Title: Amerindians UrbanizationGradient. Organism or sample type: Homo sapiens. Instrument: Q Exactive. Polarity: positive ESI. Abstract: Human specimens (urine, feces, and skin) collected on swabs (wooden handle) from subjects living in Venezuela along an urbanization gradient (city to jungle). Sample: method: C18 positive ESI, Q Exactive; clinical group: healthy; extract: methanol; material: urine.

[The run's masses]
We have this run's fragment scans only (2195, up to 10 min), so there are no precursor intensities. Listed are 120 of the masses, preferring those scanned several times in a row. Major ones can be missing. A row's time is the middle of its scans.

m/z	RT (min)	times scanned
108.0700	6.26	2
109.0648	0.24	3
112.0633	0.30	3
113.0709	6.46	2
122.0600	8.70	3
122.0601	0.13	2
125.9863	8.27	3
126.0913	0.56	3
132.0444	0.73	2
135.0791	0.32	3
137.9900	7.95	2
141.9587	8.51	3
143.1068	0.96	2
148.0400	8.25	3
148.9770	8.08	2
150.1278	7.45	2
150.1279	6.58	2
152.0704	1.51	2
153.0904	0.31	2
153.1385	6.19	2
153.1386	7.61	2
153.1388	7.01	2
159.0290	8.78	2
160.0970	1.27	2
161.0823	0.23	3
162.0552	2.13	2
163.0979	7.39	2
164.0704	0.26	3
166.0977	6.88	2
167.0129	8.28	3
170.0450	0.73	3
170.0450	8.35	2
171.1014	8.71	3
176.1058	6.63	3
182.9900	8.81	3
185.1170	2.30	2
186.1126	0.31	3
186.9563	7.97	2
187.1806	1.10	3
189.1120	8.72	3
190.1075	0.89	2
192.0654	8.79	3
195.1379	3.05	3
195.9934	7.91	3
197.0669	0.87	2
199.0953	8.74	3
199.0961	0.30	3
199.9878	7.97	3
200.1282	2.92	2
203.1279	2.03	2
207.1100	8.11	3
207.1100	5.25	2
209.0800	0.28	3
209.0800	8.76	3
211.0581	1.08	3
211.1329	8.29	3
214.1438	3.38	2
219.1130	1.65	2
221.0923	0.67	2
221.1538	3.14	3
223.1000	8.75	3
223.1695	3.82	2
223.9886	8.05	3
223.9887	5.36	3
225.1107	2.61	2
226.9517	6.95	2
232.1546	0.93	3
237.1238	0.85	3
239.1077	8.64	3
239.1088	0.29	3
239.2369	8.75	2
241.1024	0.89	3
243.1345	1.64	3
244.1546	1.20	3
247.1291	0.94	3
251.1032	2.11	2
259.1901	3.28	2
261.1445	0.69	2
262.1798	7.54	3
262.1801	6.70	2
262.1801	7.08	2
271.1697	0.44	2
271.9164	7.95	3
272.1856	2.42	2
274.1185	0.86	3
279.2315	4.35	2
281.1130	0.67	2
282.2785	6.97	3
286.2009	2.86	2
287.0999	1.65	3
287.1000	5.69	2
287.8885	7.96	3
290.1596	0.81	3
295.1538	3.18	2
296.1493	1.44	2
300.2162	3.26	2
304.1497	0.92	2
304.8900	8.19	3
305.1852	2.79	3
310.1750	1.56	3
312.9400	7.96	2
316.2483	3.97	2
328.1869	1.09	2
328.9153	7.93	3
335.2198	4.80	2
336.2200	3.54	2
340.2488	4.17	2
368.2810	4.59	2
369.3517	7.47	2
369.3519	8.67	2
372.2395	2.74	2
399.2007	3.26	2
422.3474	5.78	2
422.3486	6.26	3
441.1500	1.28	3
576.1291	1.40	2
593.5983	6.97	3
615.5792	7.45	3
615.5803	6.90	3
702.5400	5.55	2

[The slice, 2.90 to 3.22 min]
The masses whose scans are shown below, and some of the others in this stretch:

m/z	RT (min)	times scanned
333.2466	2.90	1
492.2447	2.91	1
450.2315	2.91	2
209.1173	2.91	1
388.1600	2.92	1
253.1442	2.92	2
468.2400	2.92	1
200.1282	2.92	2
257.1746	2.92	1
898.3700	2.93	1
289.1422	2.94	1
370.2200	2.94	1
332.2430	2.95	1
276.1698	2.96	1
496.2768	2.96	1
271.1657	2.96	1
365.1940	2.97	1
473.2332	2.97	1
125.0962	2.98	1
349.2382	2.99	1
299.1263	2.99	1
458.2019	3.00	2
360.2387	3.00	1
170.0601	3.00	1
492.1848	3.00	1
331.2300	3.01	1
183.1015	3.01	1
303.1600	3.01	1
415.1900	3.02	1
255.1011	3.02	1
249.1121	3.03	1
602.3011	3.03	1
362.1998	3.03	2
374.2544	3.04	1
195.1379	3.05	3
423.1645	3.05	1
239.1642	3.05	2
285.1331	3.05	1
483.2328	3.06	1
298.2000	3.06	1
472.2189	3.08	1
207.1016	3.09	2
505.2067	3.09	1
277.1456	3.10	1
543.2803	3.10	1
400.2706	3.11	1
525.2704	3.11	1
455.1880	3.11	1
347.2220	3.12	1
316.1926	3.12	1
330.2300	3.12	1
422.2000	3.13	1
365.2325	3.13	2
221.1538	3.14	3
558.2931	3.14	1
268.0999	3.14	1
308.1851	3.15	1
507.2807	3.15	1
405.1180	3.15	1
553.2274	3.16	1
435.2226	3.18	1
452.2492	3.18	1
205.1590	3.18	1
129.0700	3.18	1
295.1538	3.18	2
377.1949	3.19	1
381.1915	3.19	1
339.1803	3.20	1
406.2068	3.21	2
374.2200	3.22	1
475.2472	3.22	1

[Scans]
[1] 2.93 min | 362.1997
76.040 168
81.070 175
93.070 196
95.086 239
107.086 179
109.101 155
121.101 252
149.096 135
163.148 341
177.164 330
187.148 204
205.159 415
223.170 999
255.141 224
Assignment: C17H32NO5S+; most likely C17H31NO5S as [M+H]+. No structure assigned. Estimated probability 0.90.
Fragment ions: 76.040 C2H6NO2+ | 81.070 C6H9+ | 93.070 C7H9+ | 95.086 C7H11+ | 107.086 C8H11+ | 109.101 C8H13+ | 121.101 C9H13+ | 149.096 C10H13O+ | 163.148 C12H19+ | 177.164 C13H21+ | 187.148 C14H19+ | 205.159 C14H21O+ | 223.170 C14H23O2+ | 255.141 C14H23O2S+

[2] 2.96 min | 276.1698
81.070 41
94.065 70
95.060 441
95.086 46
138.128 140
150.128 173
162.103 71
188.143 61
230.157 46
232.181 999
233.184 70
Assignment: Composition C15H22N3O2+; not identified further. Estimated probability 0.95.
Structure candidates for C15H21N3O2 [M+H]+, most likely first: CCCCCc1cccn1C(Cc1cnc[nH]1)C(=O)O (in silico) (0.12) | other (0.88)
Fragment ions: 81.070 C6H9+ | 94.065 C6H8N+ | 95.060 C5H7N2+ | 95.086 C7H11+ | 138.128 C9H16N+ | 150.128 C10H16N+ | 162.103 C9H12N3+ | 188.143 C13H18N+ (loss of C2H4N2O2) | 232.181 C14H22N3+ (loss of CO2)

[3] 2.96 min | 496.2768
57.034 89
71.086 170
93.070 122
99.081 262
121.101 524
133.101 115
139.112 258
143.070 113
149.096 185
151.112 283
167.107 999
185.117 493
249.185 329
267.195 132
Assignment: C22H42NO11+; most likely C22H38O11 as [M+NH4]+. No structure assigned. Estimated probability 0.98.
Fragment ions: 57.034 C3H5O+ | 71.086 C5H11+ | 93.070 C7H9+ | 99.081 C6H11O+ | 121.101 C9H13+ | 133.101 C10H13+ | 139.112 C9H15O+ | 143.070 C7H11O3+ | 149.096 C10H13O+ | 151.112 C10H15O+ | 167.107 C10H15O2+ | 185.117 C10H17O3+ | 249.185 C16H25O2+ | 267.195 C16H27O3+

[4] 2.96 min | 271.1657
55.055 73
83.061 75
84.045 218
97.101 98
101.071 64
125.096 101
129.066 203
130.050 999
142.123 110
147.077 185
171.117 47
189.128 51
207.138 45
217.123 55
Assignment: C13H23N2O4+; most likely C13H22N2O4 as [M+H]+. No structure assigned. Estimated probability 0.90. Likely class: Carboxylic acids and derivatives.
Fragment ions: 55.055 C4H7+ | 83.061 C4H7N2+ | 84.045 C4H6NO+ | 97.101 C7H13+ | 101.071 C4H9N2O+ | 125.096 C8H13O+ | 129.066 C5H9N2O2+ | 130.050 C5H8NO3+ | 142.123 C8H16NO+ | 147.077 C5H11N2O3+

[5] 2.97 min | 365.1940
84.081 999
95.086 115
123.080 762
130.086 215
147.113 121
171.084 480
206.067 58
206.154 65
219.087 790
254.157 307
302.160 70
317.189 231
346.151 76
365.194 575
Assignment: Formula candidates: C16H33N2O3S2+ 0.43. By mass alone: 147.113 C6H15N2O2+, 95.086 C7H11+, 84.081 C5H10N+. Possible markers: 84.081 (lysine or pipecolate immonium).

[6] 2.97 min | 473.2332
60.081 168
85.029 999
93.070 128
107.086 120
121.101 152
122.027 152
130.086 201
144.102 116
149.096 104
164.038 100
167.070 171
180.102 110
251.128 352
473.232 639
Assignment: Ion formula probably C22H37N2O7S+. Estimated probability 0.78.
Structure candidates for C22H36N2O7S [M+H]+, most likely first: CCC=CCC=CC(CC(=O)OC(CC(=O)[O-])C[N+](C)(C)C)SCC(NC(C)=O)C(=O)O (in silico) (0.13) | other (0.87)
Fragment ions: 60.081 C3H10N+ | 85.029 C4H5O2+ | 93.070 C7H9+ | 107.086 C8H11+ | 121.101 C9H13+ | 122.027 C3H8NO2S+ | 130.086 C6H12NO2+ | 144.102 C7H14NO2+ | 149.096 C10H13O+ | 164.038 C5H10NO3S+ | 167.070 C9H11O3+ | 180.102 C10H14NO2+ | 251.128 C14H19O4+ | 473.232 C22H37N2O7S+ (precursor)

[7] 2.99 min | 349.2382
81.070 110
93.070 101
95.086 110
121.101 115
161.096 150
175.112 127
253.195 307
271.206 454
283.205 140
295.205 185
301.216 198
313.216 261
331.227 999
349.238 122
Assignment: [M+H]+ of C21H32O4; best candidate, uncertain: Alfadolone, CC12CC(=O)C3C(CCC4CC(O)CCC43C)C1CCC2C(=O)CO. Estimated probability 0.53.
Structure candidates for C21H32O4 [M+H]+, most likely first: Alfadolone, CC12CC(=O)C3C(CCC4CC(O)CCC43C)C1CCC2C(=O)CO (0.53) | CC(=O)C1(O)CCC2C3CCC4CC(O)CCC4(C)C3C(=O)CC21C (0.19) | CC12CCC3C(CCC4=CC(=O)CC(O)C43C)C1CCC2C(O)CO (0.05) | CC(=O)C1CCC2C3CCC4CC(O)C(O)CC4(C)C3C(=O)CC12C (0.03) | other (0.20)
Fragment ions: 81.070 C6H9+ | 93.070 C7H9+ | 95.086 C7H11+ | 121.101 C9H13+ | 161.096 C11H13O+ | 175.112 C12H15O+ | 253.195 C19H25+ | 271.206 C19H27O+ (loss of C2H6O3) | 283.205 C20H27O+ | 295.205 C21H27O+ (loss of 3 H2O) | 301.216 C20H29O2+ (loss of CH4O2) | 313.216 C21H29O2+ (loss of 2 H2O) | 331.227 C21H31O3+ (loss of H2O) | 349.238 C21H33O4+ (precursor)

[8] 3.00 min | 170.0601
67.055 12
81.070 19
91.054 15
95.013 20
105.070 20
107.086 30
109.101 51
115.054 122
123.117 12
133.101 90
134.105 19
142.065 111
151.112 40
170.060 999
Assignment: Composition C11H8NO+; not identified further.

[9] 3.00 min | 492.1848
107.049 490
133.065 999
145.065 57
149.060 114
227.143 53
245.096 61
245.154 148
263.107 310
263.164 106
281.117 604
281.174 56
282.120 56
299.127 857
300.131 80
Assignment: [M+NH4]+ of C24H26O10; a weak lead is Enterolactone 3''-glucuronide, O=C1OCC(Cc2cccc(OC3OC(C(=O)O)C(O)C(O)C3O)c2)C1Cc1cccc(O)c1 or something close to it. Estimated probability 0.52. Likely class: Lignan glycosides.
Structure candidates for C24H26O10 [M+NH4]+, most likely first: Enterolactone 3''-glucuronide, O=C1OCC(Cc2cccc(OC3OC(C(=O)O)C(O)C(O)C3O)c2)C1Cc1cccc(O)c1 (0.26) | Enterolactone 3'-glucuronide, O=C1OCC(Cc2cccc(O)c2)C1Cc1cccc(OC2OC(C(=O)O)C(O)C(O)C2O)c1 (0.24) | other (0.50)
Fragment ions: 107.049 C7H7O+ | 133.065 C9H9O+ | 145.065 C10H9O+ | 149.060 C9H9O2+ | 227.143 C16H19O+ | 245.096 C18H13O+ | 245.154 C16H21O2+ | 263.107 C18H15O2+ | 263.164 C16H23O3+ | 281.117 C18H17O3+ | 281.174 C16H25O4+ | 299.127 C18H19O4+

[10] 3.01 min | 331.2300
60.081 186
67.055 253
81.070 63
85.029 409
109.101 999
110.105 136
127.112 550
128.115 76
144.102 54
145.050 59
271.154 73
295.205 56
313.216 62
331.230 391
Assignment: By mass alone: 109.101 C8H13+, 85.029 C4H5O2+, 81.070 C6H9+, 67.055 C5H7+, 60.081 C3H10N+. Possible markers: 85.029 (the acylcarnitine marker).

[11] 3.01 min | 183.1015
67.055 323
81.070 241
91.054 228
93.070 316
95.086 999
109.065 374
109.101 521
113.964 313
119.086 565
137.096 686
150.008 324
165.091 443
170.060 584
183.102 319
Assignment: C10H15O3+; most likely C10H14O3 as [M+H]+. No structure assigned. Estimated probability 0.78.
Fragment ions: 67.055 C5H7+ | 81.070 C6H9+ | 91.054 C7H7+ (loss of C3H8O3) | 93.070 C7H9+ (loss of C3H6O3) | 95.086 C7H11+ (loss of C3H4O3) | 109.065 C7H9O+ (loss of C3H6O2) | 109.101 C8H13+ (loss of C2H2O3) | 119.086 C9H11+ (loss of CH2O2 + H2O) | 137.096 C9H13O+ (loss of CH2O2) | 165.091 C10H13O2+ (loss of H2O) | 183.102 C10H15O3+ (precursor)

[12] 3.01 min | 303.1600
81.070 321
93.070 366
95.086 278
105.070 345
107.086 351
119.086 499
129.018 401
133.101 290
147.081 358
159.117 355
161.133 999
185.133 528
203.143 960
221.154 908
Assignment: Ion formula probably C18H23O4+. May be an in-source fragment. Estimated probability 0.83.
Fragment ions: 81.070 C6H9+ | 93.070 C7H9+ | 95.086 C7H11+ | 105.070 C8H9+ | 107.086 C8H11+ | 119.086 C9H11+ | 129.018 C5H5O4+ | 133.101 C10H13+ | 147.081 C10H11O+ | 159.117 C12H15+ | 161.133 C12H17+ | 185.133 C14H17+ | 203.143 C14H19O+ | 221.154 C14H21O2+ (loss of C4H2O2)

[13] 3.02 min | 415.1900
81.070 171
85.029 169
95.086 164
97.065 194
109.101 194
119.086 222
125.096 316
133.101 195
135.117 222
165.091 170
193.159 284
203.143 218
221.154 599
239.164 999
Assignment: Formula candidates: C27H27O4+ 0.75. If C27H27O4+: peaks explained: 203.143 C14H19O+, 165.091 C10H13O2+, 135.117 C10H15+, 133.101 C10H13+, 125.096 C8H13O+, 119.086 C9H11+, 109.101 C8H13+, 97.065 C6H9O+, 95.086 C7H11+, 85.029 C4H5O2+, 81.070 C6H9+.

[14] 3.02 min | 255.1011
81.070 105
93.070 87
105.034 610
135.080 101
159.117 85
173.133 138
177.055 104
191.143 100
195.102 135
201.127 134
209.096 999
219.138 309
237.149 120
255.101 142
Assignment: [M+H]+ of C16H14O3; best candidate, uncertain: Ketoprofen, CC(C(=O)O)c1cccc(C(=O)c2ccccc2)c1. Estimated probability 0.69.
Structure candidates for C16H14O3 [M+H]+, most likely first: Ketoprofen, CC(C(=O)O)c1cccc(C(=O)c2ccccc2)c1 (0.69) | other (0.31)
Fragment ions: 81.070 C6H9+ | 93.070 C7H9+ | 105.034 C7H5O+ | 135.080 C9H11O+ | 177.055 C10H9O3+ (loss of C6H6) | 209.096 C15H13O+ (loss of CH2O2) | 255.101 C16H15O3+ (precursor)

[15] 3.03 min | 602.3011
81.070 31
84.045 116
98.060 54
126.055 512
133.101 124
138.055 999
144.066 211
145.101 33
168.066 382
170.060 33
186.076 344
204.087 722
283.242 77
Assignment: Ion formula probably C29H48NO10S+. Estimated probability 0.61.
Fragment ions: 84.045 C4H6NO+ | 98.060 C5H8NO+ | 126.055 C6H8NO2+ | 133.101 C10H13+ | 138.055 C7H8NO2+ | 144.066 C6H10NO3+ | 168.066 C8H10NO3+ | 186.076 C8H12NO4+ | 204.087 C8H14NO5+ | 283.242 C21H31+

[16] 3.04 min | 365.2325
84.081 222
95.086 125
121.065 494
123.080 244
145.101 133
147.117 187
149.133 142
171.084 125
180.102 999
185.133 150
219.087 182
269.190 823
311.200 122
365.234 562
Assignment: By mass alone: 149.133 C11H17+, 147.117 C11H15+, 145.101 C11H13+, 95.086 C7H11+, 84.081 C5H10N+. Possible markers: 84.081 (lysine or pipecolate immonium).

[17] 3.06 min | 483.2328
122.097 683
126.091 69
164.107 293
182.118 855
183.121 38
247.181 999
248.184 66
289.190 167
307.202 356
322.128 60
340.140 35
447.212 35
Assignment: Formula candidates: C23H35N2O9+ 0.68. Top candidate: [M+H]+ of C23H34N2O9. If C23H35N2O9+: fragment formulas: 322.128 C16H20NO6+, 307.202 C17H27N2O3+, 289.190 C17H25N2O2+, 247.181 C15H23N2O+, 182.118 C10H16NO2+, 164.107 C10H14NO+, 126.091 C7H12NO+, 122.097 C8H12N+. Neutral losses: C6H8O6 to 307.202.

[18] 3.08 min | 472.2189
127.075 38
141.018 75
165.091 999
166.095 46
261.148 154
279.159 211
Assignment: Likely alpha-CEHC glucuronide, Cc1c(C)c2c(c(C)c1OC1OC(C(=O)O)C(O)C(O)C1O)CCC(C)(CCC(=O)O)O2 or a close isomer (C22H30O10, [M+NH4]+). Estimated probability 0.86.
Structure candidates for C22H30O10 [M+NH4]+, most likely first: alpha-CEHC glucuronide, Cc1c(C)c2c(c(C)c1OC1OC(C(=O)O)C(O)C(O)C1O)CCC(C)(CCC(=O)O)O2 (0.36) | other (0.64)
Fragment ions: 141.018 C6H5O4+ | 165.091 C10H13O2+ | 261.148 C16H21O3+ | 279.159 C16H23O4+

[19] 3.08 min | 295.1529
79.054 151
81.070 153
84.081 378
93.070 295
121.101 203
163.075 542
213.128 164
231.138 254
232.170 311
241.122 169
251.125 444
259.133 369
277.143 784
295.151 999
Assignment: Neutral losses: H2O to 277.143, 2 H2O to 259.133, 3 H2O to 241.122, CH2O2 + H2O to 231.138. By mass alone: 121.101 C9H13+, 93.070 C7H9+, 84.081 C5H10N+, 81.070 C6H9+, 79.054 C6H7+. Possible markers: 84.081 (lysine or pipecolate immonium).

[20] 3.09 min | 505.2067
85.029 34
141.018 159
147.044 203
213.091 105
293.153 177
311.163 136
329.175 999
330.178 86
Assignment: C26H33O10+; most likely C26H32O10 as [M+H]+. No structure assigned. Estimated probability 0.92.
Fragment ions: 141.018 C6H5O4+ | 147.044 C9H7O2+ | 213.091 C14H13O2+ | 293.153 C20H21O2+ | 311.163 C20H23O3+ | 329.175 C20H25O4+

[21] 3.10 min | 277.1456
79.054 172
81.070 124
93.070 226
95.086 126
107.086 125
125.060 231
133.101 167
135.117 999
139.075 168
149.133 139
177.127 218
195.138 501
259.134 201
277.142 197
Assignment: Ion formula probably C16H21O4+. Estimated probability 0.79.
Fragment ions: 79.054 C6H7+ | 81.070 C6H9+ | 93.070 C7H9+ | 95.086 C7H11+ | 107.086 C8H11+ | 125.060 C7H9O2+ | 133.101 C10H13+ | 135.117 C10H15+ | 139.075 C8H11O2+ | 149.133 C11H17+ | 177.127 C12H17O+ | 195.138 C12H19O2+ (loss of C4H2O2) | 259.134 C16H19O3+ (loss of H2O) | 277.142 C16H21O4+ (precursor)

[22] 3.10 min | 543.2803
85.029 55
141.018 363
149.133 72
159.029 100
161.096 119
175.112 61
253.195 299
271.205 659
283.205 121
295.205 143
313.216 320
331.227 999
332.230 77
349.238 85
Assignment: C27H43O11+; most likely C27H42O11 as [M+H]+. No structure assigned. Estimated probability 0.94.
Structure candidates for C27H42O11 [M+H]+, most likely first: CC12CCC(OC3OC(C(=O)O)C(O)C(O)C3O)CC1CCC1C2C(=O)CC2(C)C1CCC2(O)C(O)CO (0.16) | Cortolone-3-glucuronide, CC12CC(OC3OC(C(=O)O)C(O)C(O)C3O)CCC1CCC1C2C(=O)CC2(C)C1CCC2(O)C(O)CO (0.07) | CC12CCC(O)CC1CCC1C2C(O)CC2(C)C1CCC2(O)C(=O)COC1OC(C(=O)O)C(O)C(O)C1O (0.04) | other (0.73)
Fragment ions: 85.029 C4H5O2+ | 141.018 C6H5O4+ | 149.133 C11H17+ | 159.029 C6H7O5+ | 161.096 C11H13O+ | 175.112 C12H15O+ | 253.195 C19H25+ | 271.205 C19H27O+ | 283.205 C20H27O+ | 295.205 C21H27O+ | 313.216 C21H29O2+ | 331.227 C21H31O3+ | 349.238 C21H33O4+

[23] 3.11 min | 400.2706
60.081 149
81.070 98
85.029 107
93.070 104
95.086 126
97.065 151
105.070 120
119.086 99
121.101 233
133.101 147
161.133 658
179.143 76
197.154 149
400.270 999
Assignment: A weak lead: CAR 14:2;O2, C21H37NO6, [M+H]+. Estimated probability 0.59.
Fragment ions: 60.081 C3H10N+ | 81.070 C6H9+ | 85.029 C4H5O2+ | 93.070 C7H9+ | 95.086 C7H11+ | 97.065 C6H9O+ | 105.070 C8H9+ | 119.086 C9H11+ | 121.101 C9H13+ | 133.101 C10H13+ | 161.133 C12H17+ | 179.143 C12H19O+ | 197.154 C12H21O2+ | 400.270 C21H38NO6+ (precursor)

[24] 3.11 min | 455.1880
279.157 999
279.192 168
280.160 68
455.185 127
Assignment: Composition C20H32NaO10+; not identified further. Estimated probability 0.99.
Fragment ions: 279.157 C14H24NaO4+ | 279.192 C15H28NaO3+ | 455.185 C20H32NaO10+ (precursor)

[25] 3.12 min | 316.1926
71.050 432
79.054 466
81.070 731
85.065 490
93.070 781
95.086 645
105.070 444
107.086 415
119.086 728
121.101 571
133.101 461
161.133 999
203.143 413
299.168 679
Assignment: Ion formula probably C16H30NO3S+. Estimated probability 0.78.
Fragment ions: 71.050 C4H7O+ | 79.054 C6H7+ | 81.070 C6H9+ | 85.065 C5H9O+ | 93.070 C7H9+ | 95.086 C7H11+ | 105.070 C8H9+ | 107.086 C8H11+ | 119.086 C9H11+ | 121.101 C9H13+ | 133.101 C10H13+ | 161.133 C12H17+ | 203.143 C14H19O+ | 299.168 C16H27O3S+ (loss of NH3)

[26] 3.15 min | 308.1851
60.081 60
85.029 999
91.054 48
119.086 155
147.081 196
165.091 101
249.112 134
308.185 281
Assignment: Ion formula probably C17H26NO4+. Estimated probability 0.65.
Fragment ions: 60.081 C3H10N+ | 85.029 C4H5O2+ | 91.054 C7H7+ | 119.086 C9H11+ | 147.081 C10H11O+ | 165.091 C10H13O2+ | 249.112 C14H17O4+ (loss of C3H9N) | 308.185 C17H26NO4+ (precursor)

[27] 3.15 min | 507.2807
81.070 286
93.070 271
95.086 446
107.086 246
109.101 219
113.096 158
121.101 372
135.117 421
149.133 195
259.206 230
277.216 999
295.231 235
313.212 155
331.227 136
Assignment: C24H43O11+; most likely C24H42O11 as [M+H]+. No structure assigned. Estimated probability 0.81.
Fragment ions: 81.070 C6H9+ | 93.070 C7H9+ | 95.086 C7H11+ | 107.086 C8H11+ | 109.101 C8H13+ | 113.096 C7H13O+ | 121.101 C9H13+ | 135.117 C10H15+ | 149.133 C11H17+ | 259.206 C18H27O+ | 277.216 C18H29O2+ | 331.227 C21H31O3+

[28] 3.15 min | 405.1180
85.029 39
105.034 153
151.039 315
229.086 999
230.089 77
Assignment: C20H21O9+; most likely C20H20O9 as [M+H]+. No structure assigned. Estimated probability 0.99.
Structure candidates for C20H20O9 [M+H]+, most likely first: COc1ccc(C(=O)c2ccccc2)c(OC2OC(C(=O)O)C(O)C(O)C2O)c1 (in silico) (0.20) | other (0.80)
Fragment ions: 105.034 C7H5O+ | 151.039 C8H7O3+ | 229.086 C14H13O3+

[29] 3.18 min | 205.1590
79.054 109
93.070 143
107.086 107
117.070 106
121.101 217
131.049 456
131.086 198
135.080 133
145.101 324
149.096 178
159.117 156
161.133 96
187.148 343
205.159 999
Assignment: Composition C14H21O+; not identified further. Estimated probability 1.00.
Fragment ions: 79.054 C6H7+ | 93.070 C7H9+ | 107.086 C8H11+ (loss of C6H10O) | 117.070 C9H9+ (loss of C5H12O) | 121.101 C9H13+ (loss of C5H8O) | 131.086 C10H11+ (loss of C4H10O) | 135.080 C9H11O+ (loss of C5H10) | 145.101 C11H13+ (loss of C3H8O) | 149.096 C10H13O+ (loss of C4H8) | 159.117 C12H15+ (loss of C2H6O) | 161.133 C12H17+ (loss of C2H4O) | 187.148 C14H19+ (loss of H2O) | 205.159 C14H21O+ (precursor)

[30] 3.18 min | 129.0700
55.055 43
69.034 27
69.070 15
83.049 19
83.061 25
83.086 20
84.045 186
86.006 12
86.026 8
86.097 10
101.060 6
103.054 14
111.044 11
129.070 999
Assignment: Ion formula probably C10H9+.

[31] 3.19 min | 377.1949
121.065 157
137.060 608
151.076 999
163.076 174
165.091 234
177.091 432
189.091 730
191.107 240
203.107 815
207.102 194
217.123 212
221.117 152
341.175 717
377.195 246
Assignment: C21H29O6+; most likely C21H28O6 as [M+H]+. No structure assigned. Estimated probability 0.97. Likely class: Dibenzylbutane lignans.
Fragment ions: 121.065 C8H9O+ | 137.060 C8H9O2+ | 151.076 C9H11O2+ | 163.076 C10H11O2+ | 165.091 C10H13O2+ | 177.091 C11H13O2+ | 189.091 C12H13O2+ | 191.107 C12H15O2+ | 203.107 C13H15O2+ | 207.102 C12H15O3+ | 217.123 C14H17O2+ | 221.117 C13H17O3+ | 341.175 C21H25O4+ (loss of 2 H2O) | 377.195 C21H29O6+ (precursor)

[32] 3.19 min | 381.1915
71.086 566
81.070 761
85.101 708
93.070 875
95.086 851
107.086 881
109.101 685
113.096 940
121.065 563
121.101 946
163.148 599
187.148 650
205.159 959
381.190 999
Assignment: Ion formula probably C20H29O7+. Estimated probability 0.80.
Fragment ions: 71.086 C5H11+ | 81.070 C6H9+ | 85.101 C6H13+ | 93.070 C7H9+ | 95.086 C7H11+ | 107.086 C8H11+ | 109.101 C8H13+ | 113.096 C7H13O+ | 121.065 C8H9O+ | 121.101 C9H13+ | 163.148 C12H19+ | 187.148 C14H19+ | 205.159 C14H21O+ | 381.190 C20H29O7+ (precursor)

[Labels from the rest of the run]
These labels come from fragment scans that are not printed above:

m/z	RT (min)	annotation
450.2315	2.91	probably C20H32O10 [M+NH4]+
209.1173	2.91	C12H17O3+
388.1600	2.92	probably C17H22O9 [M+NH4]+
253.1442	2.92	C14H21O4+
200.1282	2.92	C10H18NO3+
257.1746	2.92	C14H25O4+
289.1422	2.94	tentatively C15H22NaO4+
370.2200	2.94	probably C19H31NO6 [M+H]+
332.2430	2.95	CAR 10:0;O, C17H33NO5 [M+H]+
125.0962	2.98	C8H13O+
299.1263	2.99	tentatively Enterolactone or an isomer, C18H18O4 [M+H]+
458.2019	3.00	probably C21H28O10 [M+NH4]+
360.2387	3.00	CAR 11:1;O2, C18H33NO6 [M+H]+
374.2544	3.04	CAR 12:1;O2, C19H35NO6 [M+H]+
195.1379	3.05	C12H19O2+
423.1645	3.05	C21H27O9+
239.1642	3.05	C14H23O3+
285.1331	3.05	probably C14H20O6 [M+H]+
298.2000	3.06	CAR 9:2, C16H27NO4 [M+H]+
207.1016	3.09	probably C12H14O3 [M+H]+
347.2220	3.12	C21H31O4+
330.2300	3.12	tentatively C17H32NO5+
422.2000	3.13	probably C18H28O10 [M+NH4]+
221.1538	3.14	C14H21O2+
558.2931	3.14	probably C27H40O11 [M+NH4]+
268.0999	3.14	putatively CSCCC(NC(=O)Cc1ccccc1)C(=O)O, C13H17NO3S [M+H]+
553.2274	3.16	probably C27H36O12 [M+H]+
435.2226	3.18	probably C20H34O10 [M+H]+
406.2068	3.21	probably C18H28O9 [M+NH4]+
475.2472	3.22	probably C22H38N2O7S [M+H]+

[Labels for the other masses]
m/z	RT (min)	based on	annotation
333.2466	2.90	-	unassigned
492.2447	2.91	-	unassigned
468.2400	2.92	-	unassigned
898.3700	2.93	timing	probably [2M+NH4]+ of the molecule that gives 458.2019 (C21H28O10)
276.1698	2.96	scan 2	C15H22N3O2+
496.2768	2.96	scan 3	probably C22H38O11 [M+NH4]+
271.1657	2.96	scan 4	probably C13H22N2O4 [M+H]+
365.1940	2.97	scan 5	unassigned
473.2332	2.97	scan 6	tentatively C22H37N2O7S+
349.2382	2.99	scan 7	tentatively Alfadolone, C21H32O4 [M+H]+
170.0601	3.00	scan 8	probably C11H8NO+
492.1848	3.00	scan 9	tentatively Enterolactone 3''-glucuronide or an isomer, C24H26O10 [M+NH4]+
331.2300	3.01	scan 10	unassigned
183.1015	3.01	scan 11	probably C10H14O3 [M+H]+
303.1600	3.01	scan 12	tentatively C18H23O4+
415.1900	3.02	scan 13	unassigned
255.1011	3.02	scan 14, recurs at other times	tentatively Ketoprofen, C16H14O3 [M+H]+ (perhaps background, or a peak's tail)
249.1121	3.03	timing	probably [M+H-2H2O]+ of the molecule that gives 285.1331 (C14H20O6)
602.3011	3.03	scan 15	tentatively C29H48NO10S+
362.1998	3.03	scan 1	probably C17H31NO5S [M+H]+
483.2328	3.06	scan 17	unassigned
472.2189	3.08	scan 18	likely alpha-CEHC glucuronide or an isomer, C22H30O10 [M+NH4]+
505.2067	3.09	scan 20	probably C26H32O10 [M+H]+
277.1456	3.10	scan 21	tentatively C16H21O4+
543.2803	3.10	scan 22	probably C27H42O11 [M+H]+
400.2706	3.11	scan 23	tentatively CAR 14:2;O2, C21H37NO6 [M+H]+
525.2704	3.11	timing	probably [M+H-H2O]+ of the molecule that gives 543.2803 (C27H42O11)
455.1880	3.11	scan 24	C20H32NaO10+
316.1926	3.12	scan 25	tentatively C16H30NO3S+
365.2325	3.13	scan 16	unassigned
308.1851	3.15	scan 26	tentatively C17H26NO4+
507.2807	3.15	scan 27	probably C24H42O11 [M+H]+
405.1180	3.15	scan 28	probably C20H20O9 [M+H]+
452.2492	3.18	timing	probably [M+NH4]+ of the molecule that gives 435.2226 (C20H34O10)
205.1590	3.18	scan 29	C14H21O+
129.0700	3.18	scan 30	tentatively C10H9+
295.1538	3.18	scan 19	unassigned
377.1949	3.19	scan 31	probably C21H28O6 [M+H]+
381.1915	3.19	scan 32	tentatively C20H29O7+
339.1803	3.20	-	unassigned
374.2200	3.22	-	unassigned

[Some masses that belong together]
- At 3.00 min, 2 masses probably come from one molecule, C21H28O10: 458.2019 [M+NH4]+ and 898.3700 [2M+NH4]+.
- At 3.05 min, 2 masses probably come from one molecule, C14H20O6: 285.1331 [M+H]+ and 249.1121 [M+H-2H2O]+.
- At 3.10 min, 2 masses probably come from one molecule, C27H42O11: 543.2803 [M+H]+ and 525.2704 [M+H-H2O]+.
- At 3.18 min, 2 masses probably come from one molecule, C20H34O10: 435.2226 [M+H]+ and 452.2492 [M+NH4]+.